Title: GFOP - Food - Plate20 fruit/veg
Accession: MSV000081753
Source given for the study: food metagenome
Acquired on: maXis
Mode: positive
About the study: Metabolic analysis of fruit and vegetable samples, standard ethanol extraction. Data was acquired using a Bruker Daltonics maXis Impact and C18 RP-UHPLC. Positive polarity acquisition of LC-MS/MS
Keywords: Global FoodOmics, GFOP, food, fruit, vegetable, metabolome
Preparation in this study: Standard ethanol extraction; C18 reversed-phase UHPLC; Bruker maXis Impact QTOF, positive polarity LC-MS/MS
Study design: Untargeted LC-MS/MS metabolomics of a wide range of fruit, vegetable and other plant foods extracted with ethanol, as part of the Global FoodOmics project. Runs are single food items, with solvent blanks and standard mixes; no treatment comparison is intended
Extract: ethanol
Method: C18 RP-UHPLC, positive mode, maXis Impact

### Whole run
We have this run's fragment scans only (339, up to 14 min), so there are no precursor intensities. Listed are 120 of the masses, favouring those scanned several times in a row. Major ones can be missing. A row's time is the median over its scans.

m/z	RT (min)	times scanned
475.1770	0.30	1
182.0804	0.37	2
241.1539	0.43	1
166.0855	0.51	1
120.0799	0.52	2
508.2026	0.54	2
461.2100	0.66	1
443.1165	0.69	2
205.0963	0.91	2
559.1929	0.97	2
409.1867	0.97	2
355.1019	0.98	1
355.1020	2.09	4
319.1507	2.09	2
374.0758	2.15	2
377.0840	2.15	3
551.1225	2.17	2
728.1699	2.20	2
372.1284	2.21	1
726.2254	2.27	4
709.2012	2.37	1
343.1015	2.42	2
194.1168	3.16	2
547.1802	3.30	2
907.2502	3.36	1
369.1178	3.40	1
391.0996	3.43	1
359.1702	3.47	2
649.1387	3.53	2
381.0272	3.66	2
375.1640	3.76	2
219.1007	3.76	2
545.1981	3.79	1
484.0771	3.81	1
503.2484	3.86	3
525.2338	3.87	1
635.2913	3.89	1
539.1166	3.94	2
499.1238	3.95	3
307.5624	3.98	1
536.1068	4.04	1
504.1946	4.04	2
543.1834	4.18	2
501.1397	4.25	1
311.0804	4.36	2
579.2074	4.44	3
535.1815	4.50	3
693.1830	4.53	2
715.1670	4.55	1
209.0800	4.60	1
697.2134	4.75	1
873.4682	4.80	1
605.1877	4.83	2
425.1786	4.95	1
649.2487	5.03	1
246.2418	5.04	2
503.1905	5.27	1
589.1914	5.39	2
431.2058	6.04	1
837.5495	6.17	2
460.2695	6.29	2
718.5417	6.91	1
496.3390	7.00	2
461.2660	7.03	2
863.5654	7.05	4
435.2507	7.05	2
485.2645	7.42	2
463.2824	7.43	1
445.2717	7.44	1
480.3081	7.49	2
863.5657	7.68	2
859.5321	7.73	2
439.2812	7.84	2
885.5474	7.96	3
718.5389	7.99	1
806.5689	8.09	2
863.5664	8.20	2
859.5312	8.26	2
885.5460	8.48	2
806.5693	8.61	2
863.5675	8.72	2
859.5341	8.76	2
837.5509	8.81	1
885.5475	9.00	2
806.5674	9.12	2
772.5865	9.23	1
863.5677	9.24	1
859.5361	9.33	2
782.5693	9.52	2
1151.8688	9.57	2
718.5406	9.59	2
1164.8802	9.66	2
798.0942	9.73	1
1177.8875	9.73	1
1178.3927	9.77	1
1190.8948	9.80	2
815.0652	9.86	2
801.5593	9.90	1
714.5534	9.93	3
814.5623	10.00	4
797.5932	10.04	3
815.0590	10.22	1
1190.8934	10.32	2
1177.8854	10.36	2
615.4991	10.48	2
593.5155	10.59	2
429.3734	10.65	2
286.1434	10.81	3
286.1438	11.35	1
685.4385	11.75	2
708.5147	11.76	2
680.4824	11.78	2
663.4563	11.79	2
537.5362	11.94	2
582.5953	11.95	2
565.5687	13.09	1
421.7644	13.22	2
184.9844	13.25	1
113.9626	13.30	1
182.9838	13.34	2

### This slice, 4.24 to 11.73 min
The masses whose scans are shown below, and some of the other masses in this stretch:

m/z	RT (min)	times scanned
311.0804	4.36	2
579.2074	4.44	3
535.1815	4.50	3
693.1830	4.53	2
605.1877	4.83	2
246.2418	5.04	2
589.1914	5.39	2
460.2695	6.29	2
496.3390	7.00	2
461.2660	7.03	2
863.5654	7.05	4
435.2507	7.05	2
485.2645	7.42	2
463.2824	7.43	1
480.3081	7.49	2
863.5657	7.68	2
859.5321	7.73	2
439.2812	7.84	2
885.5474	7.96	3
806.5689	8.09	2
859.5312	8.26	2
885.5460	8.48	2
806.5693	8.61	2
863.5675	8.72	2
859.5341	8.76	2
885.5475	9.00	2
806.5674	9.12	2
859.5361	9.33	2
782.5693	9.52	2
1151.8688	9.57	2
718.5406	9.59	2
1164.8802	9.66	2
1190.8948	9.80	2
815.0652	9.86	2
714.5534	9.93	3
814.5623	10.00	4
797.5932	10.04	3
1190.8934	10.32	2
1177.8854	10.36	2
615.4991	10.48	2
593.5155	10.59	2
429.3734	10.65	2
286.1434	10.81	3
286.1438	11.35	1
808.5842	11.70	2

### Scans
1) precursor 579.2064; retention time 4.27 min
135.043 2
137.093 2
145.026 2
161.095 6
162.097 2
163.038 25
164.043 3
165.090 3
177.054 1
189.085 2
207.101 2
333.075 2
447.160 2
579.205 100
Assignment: Ion formula probably C28H35O13+. Confidence 0.66.
Assigned peaks:
- 579.205: C28H35O13+ precursor
- 447.160: C23H27O9+
- 207.101: C12H15O3+
- 177.054: C10H9O3+
- 165.090: C10H13O2+
- 163.038: C9H7O3+
- 161.095: C11H13O+
- 145.026: C9H5O2+
- 135.043: C8H7O2+

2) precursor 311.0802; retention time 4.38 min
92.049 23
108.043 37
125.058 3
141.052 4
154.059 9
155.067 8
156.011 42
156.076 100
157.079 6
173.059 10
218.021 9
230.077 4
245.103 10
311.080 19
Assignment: [M+H]+ of C12H14N4O4S, probably Sulfadimethoxine, COc1cc(NS(=O)(=O)c2ccc(N)cc2)nc(OC)n1. Confidence 0.79.
Assigned peaks:
- 311.080: C12H15N4O4S+ precursor
- 245.103: C12H13N4O2+ (H2O2S lost)
- 218.021: C6H8N3O4S+ (C6H7N lost)
- 156.076: C6H10N3O2+
- 156.011: C6H6NO2S+
- 154.059: C6H8N3O2+
- 108.043: C6H6NO+
- 92.049: C6H6N+
Candidates for C12H14N4O4S [M+H]+, with the chance of each:
- 79% Sulfadimethoxine, COc1cc(NS(=O)(=O)c2ccc(N)cc2)nc(OC)n1
- 9% sulphamoprine, COc1cc(OC)nc(NS(=O)(=O)c2ccc(N)cc2)n1
- 5% Sulfadoxine, COc1ncnc(NS(=O)(=O)c2ccc(N)cc2)c1OC
- 7% something else

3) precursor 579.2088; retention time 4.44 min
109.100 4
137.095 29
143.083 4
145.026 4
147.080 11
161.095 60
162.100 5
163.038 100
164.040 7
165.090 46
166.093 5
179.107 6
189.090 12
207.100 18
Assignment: Ion formula probably C28H35O13+. Confidence 0.66.
Assigned peaks:
- 207.100: C12H15O3+
- 189.090: C12H13O2+
- 179.107: C11H15O2+
- 165.090: C10H13O2+
- 163.038: C9H7O3+
- 161.095: C11H13O+
- 147.080: C10H11O+
- 143.083: C11H11+
- 137.095: C9H13O+

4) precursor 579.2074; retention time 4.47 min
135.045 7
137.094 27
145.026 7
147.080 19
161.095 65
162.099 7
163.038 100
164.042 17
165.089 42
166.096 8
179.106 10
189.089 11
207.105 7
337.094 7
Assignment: Ion formula probably C28H35O13+. Confidence 0.66.
Assigned peaks:
- 337.094: C9H21O13+
- 189.089: C12H13O2+
- 179.106: C11H15O2+
- 165.089: C10H13O2+
- 163.038: C9H7O3+
- 161.095: C11H13O+
- 147.080: C10H11O+
- 137.094: C9H13O+
- 135.045: C8H7O2+

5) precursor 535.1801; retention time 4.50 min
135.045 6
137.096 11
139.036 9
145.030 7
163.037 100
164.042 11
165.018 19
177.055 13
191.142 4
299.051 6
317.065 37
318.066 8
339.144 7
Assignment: C26H31O12+; most likely C26H30O12 as [M+H]+. No structure assigned. This scan alone may not settle the call. Confidence 0.87.
Assigned peaks:
- 339.144: C17H23O7+
- 317.065: C16H13O7+
- 299.051: C16H11O6+
- 191.142: C13H19O+
- 177.055: C10H9O3+
- 165.018: C8H5O4+
- 163.037: C9H7O3+
- 137.096: C9H13O+

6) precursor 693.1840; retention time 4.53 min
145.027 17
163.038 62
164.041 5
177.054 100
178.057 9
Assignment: Tentatively COc1cc(C=CC(=O)OC2C(OC(=O)C=Cc3ccc(O)c(O)c3)CC(O)(C(=O)O)CC2OC(=O)C=Cc2ccc(O)c(O)c2)ccc1O or a related isomer (C35H32O15, [M+H]+). Confidence 0.53.
Assigned peaks:
- 177.054: C10H9O3+
- 163.038: C9H7O3+
- 145.027: C9H5O2+
Candidates for C35H32O15 [M+H]+, with the chance of each:
- 36% COc1cc(C=CC(=O)OC2C(OC(=O)C=Cc3ccc(O)c(O)c3)CC(O)(C(=O)O)CC2OC(=O)C=Cc2ccc(O)c(O)c2)ccc1O
- 9% COc1cc(C=CC(=O)OC2CC(O)(C(=O)O)CC(OC(=O)C=Cc3ccc(O)c(O)c3)C2OC(=O)C=Cc2ccc(O)c(O)c2)ccc1O (in silico)
- 55% something else

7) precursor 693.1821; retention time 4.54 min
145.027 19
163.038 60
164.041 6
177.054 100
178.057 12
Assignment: Tentatively COc1cc(C=CC(=O)OC2C(OC(=O)C=Cc3ccc(O)c(O)c3)CC(O)(C(=O)O)CC2OC(=O)C=Cc2ccc(O)c(O)c2)ccc1O or a related isomer (C35H32O15, [M+H]+). Confidence 0.53.
Assigned peaks:
- 177.054: C10H9O3+
- 163.038: C9H7O3+
- 145.027: C9H5O2+
Candidates for C35H32O15 [M+H]+, with the chance of each:
- 36% COc1cc(C=CC(=O)OC2C(OC(=O)C=Cc3ccc(O)c(O)c3)CC(O)(C(=O)O)CC2OC(=O)C=Cc2ccc(O)c(O)c2)ccc1O
- 9% COc1cc(C=CC(=O)OC2CC(O)(C(=O)O)CC(OC(=O)C=Cc3ccc(O)c(O)c3)C2OC(=O)C=Cc2ccc(O)c(O)c2)ccc1O (in silico)
- 55% something else

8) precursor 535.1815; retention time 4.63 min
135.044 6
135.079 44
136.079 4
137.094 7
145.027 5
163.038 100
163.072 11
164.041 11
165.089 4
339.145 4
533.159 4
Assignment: Ion formula probably C26H31O12+. Confidence 0.76.
Assigned peaks:
- 165.089: C10H13O2+
- 163.038: C9H7O3+
- 145.027: C9H5O2+
- 137.094: C9H13O+
- 135.079: C9H11O+
- 135.044: C8H7O2+

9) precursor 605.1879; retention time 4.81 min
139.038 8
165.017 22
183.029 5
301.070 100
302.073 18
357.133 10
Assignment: Ion formula probably C29H33O14+. Confidence 0.64.
Assigned peaks:
- 301.070: C16H13O6+
- 183.029: C8H7O5+
- 165.017: C8H5O4+
- 139.038: C7H7O3+
Candidates for C29H32O14 [M+H]+, with the chance of each:
- 21% CC(C)=CCc1c(OC2OC(COC(=O)CC(=O)O)C(O)C(O)C2O)cc(O)c2c1OC(c1ccc(O)cc1)C(O)C2=O
- 79% something else

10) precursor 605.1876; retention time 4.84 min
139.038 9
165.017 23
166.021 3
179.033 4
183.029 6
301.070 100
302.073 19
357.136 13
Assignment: Ion formula probably C29H33O14+. Confidence 0.64.
Assigned peaks:
- 357.136: C13H25O11+
- 301.070: C16H13O6+
- 183.029: C8H7O5+
- 165.017: C8H5O4+
- 139.038: C7H7O3+
Candidates for C29H32O14 [M+H]+, with the chance of each:
- 21% CC(C)=CCc1c(OC2OC(COC(=O)CC(=O)O)C(O)C(O)C2O)cc(O)c2c1OC(c1ccc(O)cc1)C(O)C2=O
- 79% something else

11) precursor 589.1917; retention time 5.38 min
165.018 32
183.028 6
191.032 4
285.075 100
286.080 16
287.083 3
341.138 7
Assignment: C29H33O13+; most likely C29H32O13 as [M+H]+. No structure assigned. Confidence 0.88.
Assigned peaks:
- 341.138: C20H21O5+
- 285.075: C16H13O5+
- 191.032: C10H7O4+
- 183.028: C8H7O5+
- 165.018: C8H5O4+

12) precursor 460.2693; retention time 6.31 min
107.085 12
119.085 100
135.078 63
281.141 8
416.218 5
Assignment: Ion formula probably C26H38NO6+. This scan alone may not settle the call. Confidence 0.75.
Assigned peaks:
- 135.078: C9H11O+
- 119.085: C9H11+
- 107.085: C8H11+

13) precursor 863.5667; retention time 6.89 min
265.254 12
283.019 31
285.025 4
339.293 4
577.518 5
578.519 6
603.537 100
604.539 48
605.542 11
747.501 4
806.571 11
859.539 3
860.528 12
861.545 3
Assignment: Ion formula probably C45H84O13P+.

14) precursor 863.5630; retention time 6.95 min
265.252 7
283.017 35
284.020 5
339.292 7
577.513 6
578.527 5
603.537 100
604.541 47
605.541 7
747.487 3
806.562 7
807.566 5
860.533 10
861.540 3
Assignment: Ion formula probably C45H84O13P+.

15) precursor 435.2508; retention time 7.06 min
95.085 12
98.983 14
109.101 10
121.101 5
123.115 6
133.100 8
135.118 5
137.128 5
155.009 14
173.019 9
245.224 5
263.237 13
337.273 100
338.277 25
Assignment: Tentatively the lipid LPA 18:2 (C21H39O7P, [M+H]+). Confidence 0.58.
Assigned peaks:
- 337.273: C21H37O3+ (H3PO4 lost)
- 263.237: C18H31O+
- 245.224: C18H29+
- 173.019: C3H10O6P+
- 155.009: C3H8O5P+
- 133.100: C10H13+
- 123.115: C9H15+
- 121.101: C9H13+
- 109.101: C8H13+
- 98.983: H4O4P+
- 95.085: C7H11+

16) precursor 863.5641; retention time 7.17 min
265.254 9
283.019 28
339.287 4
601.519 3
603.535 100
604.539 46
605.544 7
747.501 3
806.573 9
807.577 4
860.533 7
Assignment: C45H84O13P+; most likely C45H83O13P as [M+H]+. No structure assigned. Confidence 0.81.
Assigned peaks:
- 603.535: C39H71O4+
- 339.287: C21H39O3+
- 283.019: C8H12O9P+

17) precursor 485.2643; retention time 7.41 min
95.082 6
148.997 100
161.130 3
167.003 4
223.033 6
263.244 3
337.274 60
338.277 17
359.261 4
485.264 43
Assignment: Tentatively CCCCCC=CCC=CCCCCCCCC(=O)OCC(O)COP(=O)(O)OCC or a related isomer (C23H43O7P, [M+Na]+). Confidence 0.52. Likely class: Glycerophospholipids.
Assigned peaks:
- 485.264: C23H43NaO7P+ precursor
- 337.274: C21H37O3+
- 148.997: C2H7NaO4P+
Candidates for C23H43O7P [M+Na]+, with the chance of each:
- 35% CCCCCC=CCC=CCCCCCCCC(=O)OCC(O)COP(=O)(O)OCC
- 7% CCCCCC=CCC=CCCCCCCCC(=O)OCC(O)COP(=O)(OC)OC (in silico)
- 58% something else

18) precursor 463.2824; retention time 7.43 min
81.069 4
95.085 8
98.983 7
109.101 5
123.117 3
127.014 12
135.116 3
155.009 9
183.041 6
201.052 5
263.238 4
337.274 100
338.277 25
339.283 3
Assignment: Appears at about the same time as scan 17, and the two masses fit one molecule, C23H43O7P, as [M+Na]+ there and [M+H]+ here. Tentatively CCCCCC=CCC=CCCCCCCCC(=O)OCC(O)COP(=O)(O)OCC or a related isomer (C23H43O7P, [M+H]+). Confidence 0.53.
Assigned peaks:
- 337.274: C21H37O3+
- 183.041: C5H12O5P+
- 155.009: C3H8O5P+
- 127.014: C2H8O4P+
- 109.101: C8H13+
- 98.983: H4O4P+
- 95.085: C7H11+
Candidates for C23H43O7P [M+H]+, with the chance of each:
- 41% CCCCCC=CCC=CCCCCCCCC(=O)OCC(O)COP(=O)(O)OCC
- 5% CCCCCC=CCC=CCCCCCCCC(=O)OC(CO)COP(=O)(O)OCC (in silico)
- 54% something else

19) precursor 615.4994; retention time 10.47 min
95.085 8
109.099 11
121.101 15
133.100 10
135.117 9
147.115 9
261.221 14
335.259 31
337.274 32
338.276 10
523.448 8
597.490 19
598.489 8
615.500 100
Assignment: Composition C39H67O5+; not identified further. Confidence 1.00.
Assigned peaks:
- 615.500: C39H67O5+ precursor
- 523.448: C36H59O2+ (C3H8O3 lost)
- 337.274: C21H37O3+
- 335.259: C21H35O3+
- 261.221: C18H29O+
- 147.115: C11H15+
- 135.117: C10H15+
- 133.100: C10H13+
- 121.101: C9H13+
- 109.099: C8H13+
- 95.085: C7H11+

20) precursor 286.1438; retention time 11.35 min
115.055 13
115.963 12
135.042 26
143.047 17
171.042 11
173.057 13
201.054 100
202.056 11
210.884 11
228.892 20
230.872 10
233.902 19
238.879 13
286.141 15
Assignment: Composition C17H20NO3+; not identified further. Confidence 1.00.
Assigned peaks:
- 286.141: C17H20NO3+ precursor
- 201.054: C12H9O3+ (C5H11N lost)
- 171.042: C11H7O2+
- 143.047: C10H7O+
- 135.042: C8H7O2+
- 115.055: C9H7+

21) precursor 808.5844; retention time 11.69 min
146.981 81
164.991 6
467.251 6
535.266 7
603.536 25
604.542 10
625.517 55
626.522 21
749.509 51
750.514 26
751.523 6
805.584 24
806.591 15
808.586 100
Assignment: Level 3: C44H84NO8P | [M+Na]+ | PC 36:2 or isomer.
Assigned peaks:
- 808.586: C44H84NNaO8P+ precursor
- 749.509: C41H75NaO8P+ (C3H9N lost)
- 603.536: C39H71O4+
- 146.981: C2H5NaO4P+

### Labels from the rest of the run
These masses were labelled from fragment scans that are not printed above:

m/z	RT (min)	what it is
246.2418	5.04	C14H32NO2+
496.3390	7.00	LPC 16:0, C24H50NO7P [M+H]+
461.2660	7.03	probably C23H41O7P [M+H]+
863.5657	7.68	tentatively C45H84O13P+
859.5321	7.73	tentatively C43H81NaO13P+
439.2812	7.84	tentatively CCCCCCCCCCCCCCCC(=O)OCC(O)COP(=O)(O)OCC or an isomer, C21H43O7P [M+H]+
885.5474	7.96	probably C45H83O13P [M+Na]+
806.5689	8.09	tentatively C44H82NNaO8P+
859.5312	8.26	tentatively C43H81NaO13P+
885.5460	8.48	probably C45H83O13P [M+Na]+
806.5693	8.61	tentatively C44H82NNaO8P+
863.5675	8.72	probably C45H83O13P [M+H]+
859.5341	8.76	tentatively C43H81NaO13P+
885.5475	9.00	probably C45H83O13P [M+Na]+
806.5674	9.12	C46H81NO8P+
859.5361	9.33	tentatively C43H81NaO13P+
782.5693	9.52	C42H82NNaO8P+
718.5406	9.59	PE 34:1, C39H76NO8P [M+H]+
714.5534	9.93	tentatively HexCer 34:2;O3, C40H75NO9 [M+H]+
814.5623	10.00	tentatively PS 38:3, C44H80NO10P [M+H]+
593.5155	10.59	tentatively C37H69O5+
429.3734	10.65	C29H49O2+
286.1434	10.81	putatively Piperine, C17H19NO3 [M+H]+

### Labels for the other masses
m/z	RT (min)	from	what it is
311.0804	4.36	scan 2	likely Sulfadimethoxine, C12H14N4O4S [M+H]+, often an added standard
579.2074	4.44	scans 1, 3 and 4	tentatively C28H35O13+
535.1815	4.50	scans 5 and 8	probably C26H30O12 [M+H]+
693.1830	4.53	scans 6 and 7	tentatively COc1cc(C=CC(=O)OC2C(OC(=O)C=Cc3ccc(O)c(O)c3)CC(O)(C(=O)O)CC2OC(=O)C=Cc2ccc(O)c(O)c2)ccc1O or an isomer, C35H32O15 [M+H]+
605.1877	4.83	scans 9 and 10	tentatively C29H33O14+
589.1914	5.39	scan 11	probably C29H32O13 [M+H]+
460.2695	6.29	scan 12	tentatively C26H38NO6+
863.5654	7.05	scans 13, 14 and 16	probably C45H83O13P [M+H]+
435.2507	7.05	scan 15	tentatively LPA 18:2, C21H39O7P [M+H]+
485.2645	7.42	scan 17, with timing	probably [M+Na]+ of the molecule that gives 463.2824 (tentatively CCCCCC=CCC=CCCCCCCCC(=O)OCC(O)COP(=O)(O)OCC or an isomer)
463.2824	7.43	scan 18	tentatively CCCCCC=CCC=CCCCCCCCC(=O)OCC(O)COP(=O)(O)OCC or an isomer, C23H43O7P [M+H]+
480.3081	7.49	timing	probably [M+NH4]+ of the molecule that gives 463.2824 (tentatively CCCCCC=CCC=CCCCCCCCC(=O)OCC(O)COP(=O)(O)OCC or an isomer)
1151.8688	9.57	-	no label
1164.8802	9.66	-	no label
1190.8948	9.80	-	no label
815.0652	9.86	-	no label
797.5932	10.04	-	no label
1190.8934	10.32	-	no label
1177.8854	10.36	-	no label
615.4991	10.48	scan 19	C39H67O5+
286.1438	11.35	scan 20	C17H20NO3+
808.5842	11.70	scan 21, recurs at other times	tentatively PC 36:2 or an isomer, C44H84NO8P [M+Na]+ (perhaps background, or a peak's tail)

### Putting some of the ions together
- At 7.43 min, 3 masses probably come from one molecule, tentatively CCCCCC=CCC=CCCCCCCCC(=O)OCC(O)COP(=O)(O)OCC or an isomer (C23H43O7P): 463.2824 [M+H]+, 485.2645 [M+Na]+ and 480.3081 [M+NH4]+.